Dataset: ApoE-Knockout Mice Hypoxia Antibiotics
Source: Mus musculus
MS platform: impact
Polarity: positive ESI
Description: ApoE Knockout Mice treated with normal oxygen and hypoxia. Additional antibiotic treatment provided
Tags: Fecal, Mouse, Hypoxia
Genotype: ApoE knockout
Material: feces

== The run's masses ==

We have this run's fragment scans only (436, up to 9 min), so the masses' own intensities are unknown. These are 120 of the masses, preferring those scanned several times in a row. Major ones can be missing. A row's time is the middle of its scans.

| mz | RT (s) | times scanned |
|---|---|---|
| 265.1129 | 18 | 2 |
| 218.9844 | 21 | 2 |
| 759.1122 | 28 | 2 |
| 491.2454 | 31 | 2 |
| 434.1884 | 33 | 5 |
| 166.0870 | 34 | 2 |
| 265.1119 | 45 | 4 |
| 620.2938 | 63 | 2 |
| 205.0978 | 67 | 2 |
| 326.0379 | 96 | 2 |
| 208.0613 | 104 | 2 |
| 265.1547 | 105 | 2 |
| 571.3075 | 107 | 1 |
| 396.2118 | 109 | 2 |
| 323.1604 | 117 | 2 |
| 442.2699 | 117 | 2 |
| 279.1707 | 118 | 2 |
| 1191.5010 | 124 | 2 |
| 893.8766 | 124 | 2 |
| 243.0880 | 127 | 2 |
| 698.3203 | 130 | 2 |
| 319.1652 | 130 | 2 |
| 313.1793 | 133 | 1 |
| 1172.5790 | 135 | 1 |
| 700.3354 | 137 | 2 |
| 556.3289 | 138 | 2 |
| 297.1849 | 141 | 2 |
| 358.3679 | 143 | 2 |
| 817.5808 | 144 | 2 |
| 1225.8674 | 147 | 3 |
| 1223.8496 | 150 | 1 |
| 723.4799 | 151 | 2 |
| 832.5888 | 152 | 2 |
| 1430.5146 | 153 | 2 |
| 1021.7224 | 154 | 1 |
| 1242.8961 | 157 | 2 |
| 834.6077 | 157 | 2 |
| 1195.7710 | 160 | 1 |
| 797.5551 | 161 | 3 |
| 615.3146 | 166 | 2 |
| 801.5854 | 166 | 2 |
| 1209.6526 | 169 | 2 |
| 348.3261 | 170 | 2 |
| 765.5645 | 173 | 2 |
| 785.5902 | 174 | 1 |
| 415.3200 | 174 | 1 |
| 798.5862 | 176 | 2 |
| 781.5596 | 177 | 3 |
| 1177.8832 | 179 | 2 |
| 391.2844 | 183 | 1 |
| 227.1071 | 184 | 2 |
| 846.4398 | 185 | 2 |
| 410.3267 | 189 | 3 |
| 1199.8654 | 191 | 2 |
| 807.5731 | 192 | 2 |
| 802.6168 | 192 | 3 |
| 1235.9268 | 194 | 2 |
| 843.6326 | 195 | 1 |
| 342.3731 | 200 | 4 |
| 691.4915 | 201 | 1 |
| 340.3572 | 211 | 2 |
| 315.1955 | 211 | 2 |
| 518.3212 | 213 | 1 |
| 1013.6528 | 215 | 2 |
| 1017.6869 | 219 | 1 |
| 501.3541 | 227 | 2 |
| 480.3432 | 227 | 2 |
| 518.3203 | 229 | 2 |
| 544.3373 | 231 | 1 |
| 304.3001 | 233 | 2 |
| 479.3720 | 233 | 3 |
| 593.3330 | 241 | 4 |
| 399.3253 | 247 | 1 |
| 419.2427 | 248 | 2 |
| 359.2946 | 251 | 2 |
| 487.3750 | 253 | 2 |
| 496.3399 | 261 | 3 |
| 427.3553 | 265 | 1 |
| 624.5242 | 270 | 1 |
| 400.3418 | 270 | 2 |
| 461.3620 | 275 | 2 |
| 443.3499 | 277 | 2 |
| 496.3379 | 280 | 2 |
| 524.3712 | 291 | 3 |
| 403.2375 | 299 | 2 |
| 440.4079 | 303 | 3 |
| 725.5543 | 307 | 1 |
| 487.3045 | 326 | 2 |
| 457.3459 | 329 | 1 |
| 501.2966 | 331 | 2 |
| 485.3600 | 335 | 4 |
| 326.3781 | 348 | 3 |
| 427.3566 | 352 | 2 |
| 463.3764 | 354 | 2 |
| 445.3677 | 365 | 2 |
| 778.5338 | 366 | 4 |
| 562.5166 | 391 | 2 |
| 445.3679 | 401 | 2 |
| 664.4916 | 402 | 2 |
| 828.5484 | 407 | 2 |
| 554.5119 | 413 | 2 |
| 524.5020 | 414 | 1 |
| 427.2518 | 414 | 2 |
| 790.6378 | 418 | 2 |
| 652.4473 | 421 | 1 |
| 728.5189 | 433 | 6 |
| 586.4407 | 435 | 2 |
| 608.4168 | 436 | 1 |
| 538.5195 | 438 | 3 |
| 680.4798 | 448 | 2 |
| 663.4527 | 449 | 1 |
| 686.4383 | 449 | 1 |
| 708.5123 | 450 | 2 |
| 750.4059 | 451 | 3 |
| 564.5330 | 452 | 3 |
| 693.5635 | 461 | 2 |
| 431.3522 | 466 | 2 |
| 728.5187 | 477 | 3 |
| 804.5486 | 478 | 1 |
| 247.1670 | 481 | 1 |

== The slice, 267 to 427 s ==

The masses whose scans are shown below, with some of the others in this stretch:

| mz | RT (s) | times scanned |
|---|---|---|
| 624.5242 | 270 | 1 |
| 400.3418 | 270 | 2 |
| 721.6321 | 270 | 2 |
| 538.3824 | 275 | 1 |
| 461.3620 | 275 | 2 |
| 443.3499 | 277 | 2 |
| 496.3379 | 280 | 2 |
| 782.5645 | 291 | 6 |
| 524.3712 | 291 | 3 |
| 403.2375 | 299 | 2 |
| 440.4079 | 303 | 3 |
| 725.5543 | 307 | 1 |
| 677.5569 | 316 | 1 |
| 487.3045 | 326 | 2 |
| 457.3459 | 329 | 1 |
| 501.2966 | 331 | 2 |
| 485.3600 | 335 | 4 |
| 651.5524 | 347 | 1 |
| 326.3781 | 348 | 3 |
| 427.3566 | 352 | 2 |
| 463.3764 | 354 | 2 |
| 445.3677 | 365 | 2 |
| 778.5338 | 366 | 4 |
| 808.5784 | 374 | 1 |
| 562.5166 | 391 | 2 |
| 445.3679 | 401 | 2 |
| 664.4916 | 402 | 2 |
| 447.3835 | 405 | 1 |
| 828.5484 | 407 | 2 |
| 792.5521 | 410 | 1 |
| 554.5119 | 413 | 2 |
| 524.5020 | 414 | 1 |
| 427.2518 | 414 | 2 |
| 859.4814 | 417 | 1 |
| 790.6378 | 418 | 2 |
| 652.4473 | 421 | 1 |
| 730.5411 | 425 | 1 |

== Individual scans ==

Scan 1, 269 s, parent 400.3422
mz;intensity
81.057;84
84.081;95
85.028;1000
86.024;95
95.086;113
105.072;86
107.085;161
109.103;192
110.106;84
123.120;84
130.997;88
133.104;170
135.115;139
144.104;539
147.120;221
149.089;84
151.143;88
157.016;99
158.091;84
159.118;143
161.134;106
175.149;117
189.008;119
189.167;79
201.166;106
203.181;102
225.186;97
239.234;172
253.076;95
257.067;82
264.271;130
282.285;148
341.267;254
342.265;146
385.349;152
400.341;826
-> Ion formula C23H46NO4+; adduct and structure open.

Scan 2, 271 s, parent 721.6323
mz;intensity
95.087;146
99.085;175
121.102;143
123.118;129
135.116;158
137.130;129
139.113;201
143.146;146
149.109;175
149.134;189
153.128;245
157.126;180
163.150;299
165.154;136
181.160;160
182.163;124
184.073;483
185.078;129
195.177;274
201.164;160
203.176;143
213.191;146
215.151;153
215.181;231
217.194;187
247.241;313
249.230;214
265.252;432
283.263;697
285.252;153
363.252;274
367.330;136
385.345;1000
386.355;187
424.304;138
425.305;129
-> Low-mass fragments fit 149.134 C11H17+, 123.118 C9H15+, 121.102 C9H13+. No formula scored well. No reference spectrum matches.

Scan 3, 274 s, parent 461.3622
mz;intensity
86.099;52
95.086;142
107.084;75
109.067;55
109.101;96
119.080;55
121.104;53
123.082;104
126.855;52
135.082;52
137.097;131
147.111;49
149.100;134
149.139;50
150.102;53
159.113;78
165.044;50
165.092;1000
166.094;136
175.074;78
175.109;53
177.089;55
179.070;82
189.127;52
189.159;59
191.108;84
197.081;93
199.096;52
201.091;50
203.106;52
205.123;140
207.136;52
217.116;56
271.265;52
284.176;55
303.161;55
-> Likely formula C29H48O4 ([M+H]+, ion C29H49O4+). Estimated probability 0.72. Class: Prenol lipids.
Possible structures for C29H48O4 [M+H]+ (probability): 13'-carboxy-alpha-tocopherol, Cc1c(C)c2c(c(C)c1O)CCC(C)(CCCC(C)CCCC(C)CCCC(C)C(=O)O)O2: 40%; not listed: 60%
Fragment ions: 95.086 C7H11+; 109.101 C8H13+; 123.082 C8H11O+; 137.097 C9H13O+; 165.092 C10H13O2+; 179.070 C10H11O3+; 189.127 C13H17O+; 191.108 C12H15O2+; 197.081 C10H13O4+; 199.096 C10H15O4+; 201.091 C13H13O2+; 203.106 C13H15O2+; 205.123 C13H17O2+; 271.265 C17H35O2+

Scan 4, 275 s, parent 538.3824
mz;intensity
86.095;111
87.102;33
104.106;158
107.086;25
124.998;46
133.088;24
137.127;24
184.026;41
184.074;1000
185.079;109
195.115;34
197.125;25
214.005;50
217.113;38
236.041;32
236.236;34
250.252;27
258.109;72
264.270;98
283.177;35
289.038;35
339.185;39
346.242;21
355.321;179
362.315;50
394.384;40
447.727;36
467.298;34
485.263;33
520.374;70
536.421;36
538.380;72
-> C27H56NO7P, [M+H]+: LPC 19:0 or an isomer (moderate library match). Branching and the place of the chain on the backbone are not determined. Belongs to lysophosphatidylcholine.
Fragment ions: 104.106 C5H14NO+; 184.074 C5H15NO4P+; 258.109 C8H21NO6P+; 355.321 C22H43O3+; 520.374 C27H55NO6P+ loss of H2O

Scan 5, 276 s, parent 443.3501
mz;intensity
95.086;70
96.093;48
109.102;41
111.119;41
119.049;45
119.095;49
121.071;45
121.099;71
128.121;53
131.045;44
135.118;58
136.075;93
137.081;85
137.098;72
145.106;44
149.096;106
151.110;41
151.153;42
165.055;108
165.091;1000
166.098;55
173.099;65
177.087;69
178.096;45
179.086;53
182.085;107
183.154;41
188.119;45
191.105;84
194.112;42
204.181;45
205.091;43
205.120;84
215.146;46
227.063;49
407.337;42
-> Ion formula probably C29H47O3+. This scan alone may not settle the call. Estimated probability 0.89.
Fragment ions: 95.086 C7H11+; 109.102 C8H13+; 119.049 C8H7O+; 135.118 C10H15+; 137.098 C9H13O+; 149.096 C10H13O+; 165.055 C9H9O3+; 165.091 C10H13O2+; 179.086 C14H11+

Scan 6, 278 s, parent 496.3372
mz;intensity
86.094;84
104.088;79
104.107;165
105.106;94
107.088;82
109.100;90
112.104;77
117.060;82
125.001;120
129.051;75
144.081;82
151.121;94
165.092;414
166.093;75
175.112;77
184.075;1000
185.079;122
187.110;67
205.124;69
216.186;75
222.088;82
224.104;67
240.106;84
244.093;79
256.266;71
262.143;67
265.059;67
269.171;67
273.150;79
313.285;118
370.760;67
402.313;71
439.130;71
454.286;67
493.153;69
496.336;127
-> Ion formula probably C24H51NO7P+. Estimated probability 0.86. Class: Glycerophospholipids.
Fragment ions: 104.107 C5H14NO+; 125.001 C2H6O4P+; 144.081 C10H10N+; 165.092 C10H13O2+; 175.112 C12H15O+; 184.075 C12H10NO+; 205.124 C13H17O2+; 222.088 C8H17NO4P+; 224.104 C8H19NO4P+; 244.093 C7H19NO6P+; 262.143 C15H20NO3+; 402.313 C22H45NO3P+ loss of C2H6O4; 496.336 C24H51NO7P+ (precursor)

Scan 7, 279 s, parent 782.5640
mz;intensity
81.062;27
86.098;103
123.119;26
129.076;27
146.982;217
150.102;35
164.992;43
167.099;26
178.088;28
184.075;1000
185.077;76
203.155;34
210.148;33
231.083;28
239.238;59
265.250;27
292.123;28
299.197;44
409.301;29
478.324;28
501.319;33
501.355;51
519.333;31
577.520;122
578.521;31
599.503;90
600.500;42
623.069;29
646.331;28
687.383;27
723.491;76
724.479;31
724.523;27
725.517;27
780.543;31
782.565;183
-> Likely formula C44H80NO8P ([M+H]+, ion C44H81NO8P+). This scan alone may not settle the call. Estimated probability 0.80.
Fragment ions: 239.238 C16H31O+; 299.197 C13H32O5P+; 577.520 C37H69O4+; 599.503 C39H67O4+; 600.500 C38H66NO4+; 782.565 C44H81NO8P+ (precursor)

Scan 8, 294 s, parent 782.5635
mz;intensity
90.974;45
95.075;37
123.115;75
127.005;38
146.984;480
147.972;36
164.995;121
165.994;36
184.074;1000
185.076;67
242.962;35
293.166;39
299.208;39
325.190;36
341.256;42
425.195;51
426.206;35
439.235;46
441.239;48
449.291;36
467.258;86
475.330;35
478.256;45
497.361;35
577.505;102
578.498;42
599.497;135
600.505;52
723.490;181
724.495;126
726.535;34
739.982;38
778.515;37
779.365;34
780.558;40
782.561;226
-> Ion formula probably C42H82NNaO8P+. Estimated probability 0.84. Class: Glycerophospholipids.
Fragment ions: 146.984 C4H4O4P+; 441.239 C21H39NaO6P+; 723.490 C39H73NaO8P+ loss of C3H9N; 724.495 C38H72NNaO8P+ loss of C4H10

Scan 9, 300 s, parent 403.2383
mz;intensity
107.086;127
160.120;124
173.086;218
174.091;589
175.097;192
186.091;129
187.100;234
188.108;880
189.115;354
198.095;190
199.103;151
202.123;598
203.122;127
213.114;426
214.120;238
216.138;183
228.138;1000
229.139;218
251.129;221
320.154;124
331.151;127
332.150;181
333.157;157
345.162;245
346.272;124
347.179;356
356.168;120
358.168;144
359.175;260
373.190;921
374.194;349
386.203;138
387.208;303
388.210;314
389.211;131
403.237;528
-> The ion at 202.123 would be the monomer if this is a proton-bound dimer. Mass differences fit C4H8 to 347.179. Low-mass fragments fit 107.086 C8H11+. No formula scored well. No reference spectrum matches.

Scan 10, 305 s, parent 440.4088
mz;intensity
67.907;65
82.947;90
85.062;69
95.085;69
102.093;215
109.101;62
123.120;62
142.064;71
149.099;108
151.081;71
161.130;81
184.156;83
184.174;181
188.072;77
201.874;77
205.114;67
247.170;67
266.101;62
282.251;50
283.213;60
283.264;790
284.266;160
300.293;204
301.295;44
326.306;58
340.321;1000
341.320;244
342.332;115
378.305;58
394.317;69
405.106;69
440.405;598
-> Formula candidates: C27H54NO3+ 0.69. The first would be C27H53NO3 as [M+H]+. If C27H54NO3+: assigned ions: 341.320 C25H41+, 340.321 C21H42NO2+, 326.306 C20H40NO2+, 283.264 C18H35O2+, 109.101 C8H13+, 102.093 C5H12NO+, 95.085 C7H11+. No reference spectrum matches.

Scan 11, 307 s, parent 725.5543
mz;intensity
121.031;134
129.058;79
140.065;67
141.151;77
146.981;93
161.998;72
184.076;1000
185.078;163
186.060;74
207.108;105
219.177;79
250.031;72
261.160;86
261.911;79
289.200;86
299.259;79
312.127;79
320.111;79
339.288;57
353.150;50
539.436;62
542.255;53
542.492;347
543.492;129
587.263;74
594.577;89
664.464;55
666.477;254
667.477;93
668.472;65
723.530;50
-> A weak lead: SM 36:4;O2, C41H77N2O6P, [M+H]+. Estimated probability 0.56.
Fragment ions: 184.076 C12H10NO+; 339.288 C21H39O3+; 539.436 C31H60N2O3P+; 542.492 C36H64NO2+

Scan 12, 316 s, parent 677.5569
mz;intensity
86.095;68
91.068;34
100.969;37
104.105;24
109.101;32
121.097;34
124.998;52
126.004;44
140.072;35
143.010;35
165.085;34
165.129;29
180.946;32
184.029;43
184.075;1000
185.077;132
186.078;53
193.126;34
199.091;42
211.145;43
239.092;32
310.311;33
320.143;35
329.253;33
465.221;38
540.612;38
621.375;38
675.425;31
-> Level 3: SM 32:0;O2 | C37H77N2O6P | [M+H]+.
Fragment ions: 86.095 C5H12N+; 124.998 C4HN2O3+; 184.075 C5H15NO4P+

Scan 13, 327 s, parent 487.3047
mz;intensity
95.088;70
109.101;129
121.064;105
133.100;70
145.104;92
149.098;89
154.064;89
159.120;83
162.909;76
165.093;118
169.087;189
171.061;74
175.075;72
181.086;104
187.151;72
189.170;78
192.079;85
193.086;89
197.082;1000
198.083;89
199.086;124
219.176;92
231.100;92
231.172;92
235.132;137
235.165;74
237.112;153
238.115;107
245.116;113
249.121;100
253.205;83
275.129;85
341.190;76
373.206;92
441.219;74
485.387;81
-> Ion formula probably C29H43O6+. Estimated probability 0.54.
Fragment ions: 109.101 C8H13+; 121.064 C8H9O+; 149.098 C10H13O+; 169.087 C9H13O3+; 175.075 C11H11O2+; 181.086 C10H13O3+; 193.086 C11H13O3+; 197.082 C10H13O4+; 219.176 C15H23O+; 235.132 C14H19O3+; 237.112 C13H17O4+; 245.116 C15H17O3+; 275.129 C16H19O4+

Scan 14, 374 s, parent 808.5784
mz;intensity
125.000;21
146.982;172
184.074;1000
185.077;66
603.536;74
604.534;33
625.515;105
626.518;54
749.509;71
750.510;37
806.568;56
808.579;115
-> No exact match. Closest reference: PC 36:1 ([M+Na]+ 810.5983), shifted by -2.0157 (-H2). 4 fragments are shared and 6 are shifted. That gives C44H84NO8P ([M+Na]+). Treat the relationship as a lead only.
Fragment ions: 146.982 C2H5NaO4P+; 604.534 C38H70NO4+; 749.509 C41H75NaO8P+ loss of C3H9N; 750.510 C40H74NNaO8P+ loss of C4H10; 808.579 C44H84NNaO8P+ (precursor)

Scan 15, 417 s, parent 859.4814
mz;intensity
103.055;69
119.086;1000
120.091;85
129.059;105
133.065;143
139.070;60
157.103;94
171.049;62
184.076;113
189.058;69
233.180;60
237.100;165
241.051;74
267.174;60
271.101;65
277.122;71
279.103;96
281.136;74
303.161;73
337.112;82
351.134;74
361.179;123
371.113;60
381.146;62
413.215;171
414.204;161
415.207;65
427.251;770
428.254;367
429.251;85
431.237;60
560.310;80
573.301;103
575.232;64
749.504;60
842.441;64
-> Low-mass fragments fit 119.086 C9H11+, 103.055 C8H7+. No formula scored well. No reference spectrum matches.

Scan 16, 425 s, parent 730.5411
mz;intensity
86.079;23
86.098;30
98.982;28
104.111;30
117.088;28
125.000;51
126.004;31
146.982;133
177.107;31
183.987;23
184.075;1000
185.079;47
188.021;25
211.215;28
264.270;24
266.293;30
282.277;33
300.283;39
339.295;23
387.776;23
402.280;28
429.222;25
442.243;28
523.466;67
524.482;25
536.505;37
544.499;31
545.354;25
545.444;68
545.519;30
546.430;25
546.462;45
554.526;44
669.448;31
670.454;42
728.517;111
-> Likely formula C40H76NO8P ([M+H]+, ion C40H77NO8P+). Estimated probability 0.94. Class: Glycerophospholipids.
Fragment ions: 125.000 C2H6O4P+; 546.462 C31H65NO4P+

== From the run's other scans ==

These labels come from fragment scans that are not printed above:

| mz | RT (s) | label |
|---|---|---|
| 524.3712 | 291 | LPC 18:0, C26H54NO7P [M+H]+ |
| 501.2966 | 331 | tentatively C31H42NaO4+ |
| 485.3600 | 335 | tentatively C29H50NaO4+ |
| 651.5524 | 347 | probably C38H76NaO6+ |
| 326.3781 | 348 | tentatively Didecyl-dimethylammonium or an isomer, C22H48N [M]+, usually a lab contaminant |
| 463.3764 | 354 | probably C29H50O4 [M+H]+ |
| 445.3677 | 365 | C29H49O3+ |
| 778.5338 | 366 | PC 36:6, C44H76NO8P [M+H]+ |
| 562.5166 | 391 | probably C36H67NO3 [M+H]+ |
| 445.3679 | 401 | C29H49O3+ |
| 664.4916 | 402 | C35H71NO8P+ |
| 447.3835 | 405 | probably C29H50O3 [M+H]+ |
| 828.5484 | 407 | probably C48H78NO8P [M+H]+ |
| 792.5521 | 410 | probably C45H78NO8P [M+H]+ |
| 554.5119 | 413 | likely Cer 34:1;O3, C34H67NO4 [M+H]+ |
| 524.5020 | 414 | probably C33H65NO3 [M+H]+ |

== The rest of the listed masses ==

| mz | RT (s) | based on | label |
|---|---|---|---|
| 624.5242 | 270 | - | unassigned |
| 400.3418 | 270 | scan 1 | probably C23H46NO4+ |
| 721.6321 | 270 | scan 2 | unassigned |
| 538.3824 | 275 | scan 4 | tentatively LPC 19:0 or an isomer, C27H56NO7P [M+H]+ |
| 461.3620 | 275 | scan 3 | probably C29H48O4 [M+H]+ |
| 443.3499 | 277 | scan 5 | tentatively C29H47O3+ |
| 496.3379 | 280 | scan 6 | tentatively C24H51NO7P+ |
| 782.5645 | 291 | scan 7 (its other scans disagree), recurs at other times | probably C44H80NO8P [M+H]+ (perhaps background, or a peak's tail) |
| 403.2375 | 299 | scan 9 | unassigned |
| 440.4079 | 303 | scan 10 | unassigned |
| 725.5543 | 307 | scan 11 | tentatively SM 36:4;O2, C41H77N2O6P [M+H]+ |
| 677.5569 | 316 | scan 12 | SM 32:0;O2, C37H77N2O6P [M+H]+ |
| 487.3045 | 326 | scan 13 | tentatively C29H43O6+ |
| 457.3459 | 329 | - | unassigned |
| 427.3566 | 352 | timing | probably [M+H-2H2O]+ of the molecule that gives 463.3764 (C29H50O4) |
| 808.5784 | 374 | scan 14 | probably C44H84NO8P [M+Na]+ |
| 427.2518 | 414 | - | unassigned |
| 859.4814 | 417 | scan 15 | unassigned |
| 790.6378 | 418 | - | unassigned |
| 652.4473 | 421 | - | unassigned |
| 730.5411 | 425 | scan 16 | probably C40H76NO8P [M+H]+ |

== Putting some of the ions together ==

- At 354 s, 2 masses probably come from one molecule, C29H50O4: 463.3764 [M+H]+ and 427.3566 [M+H-2H2O]+.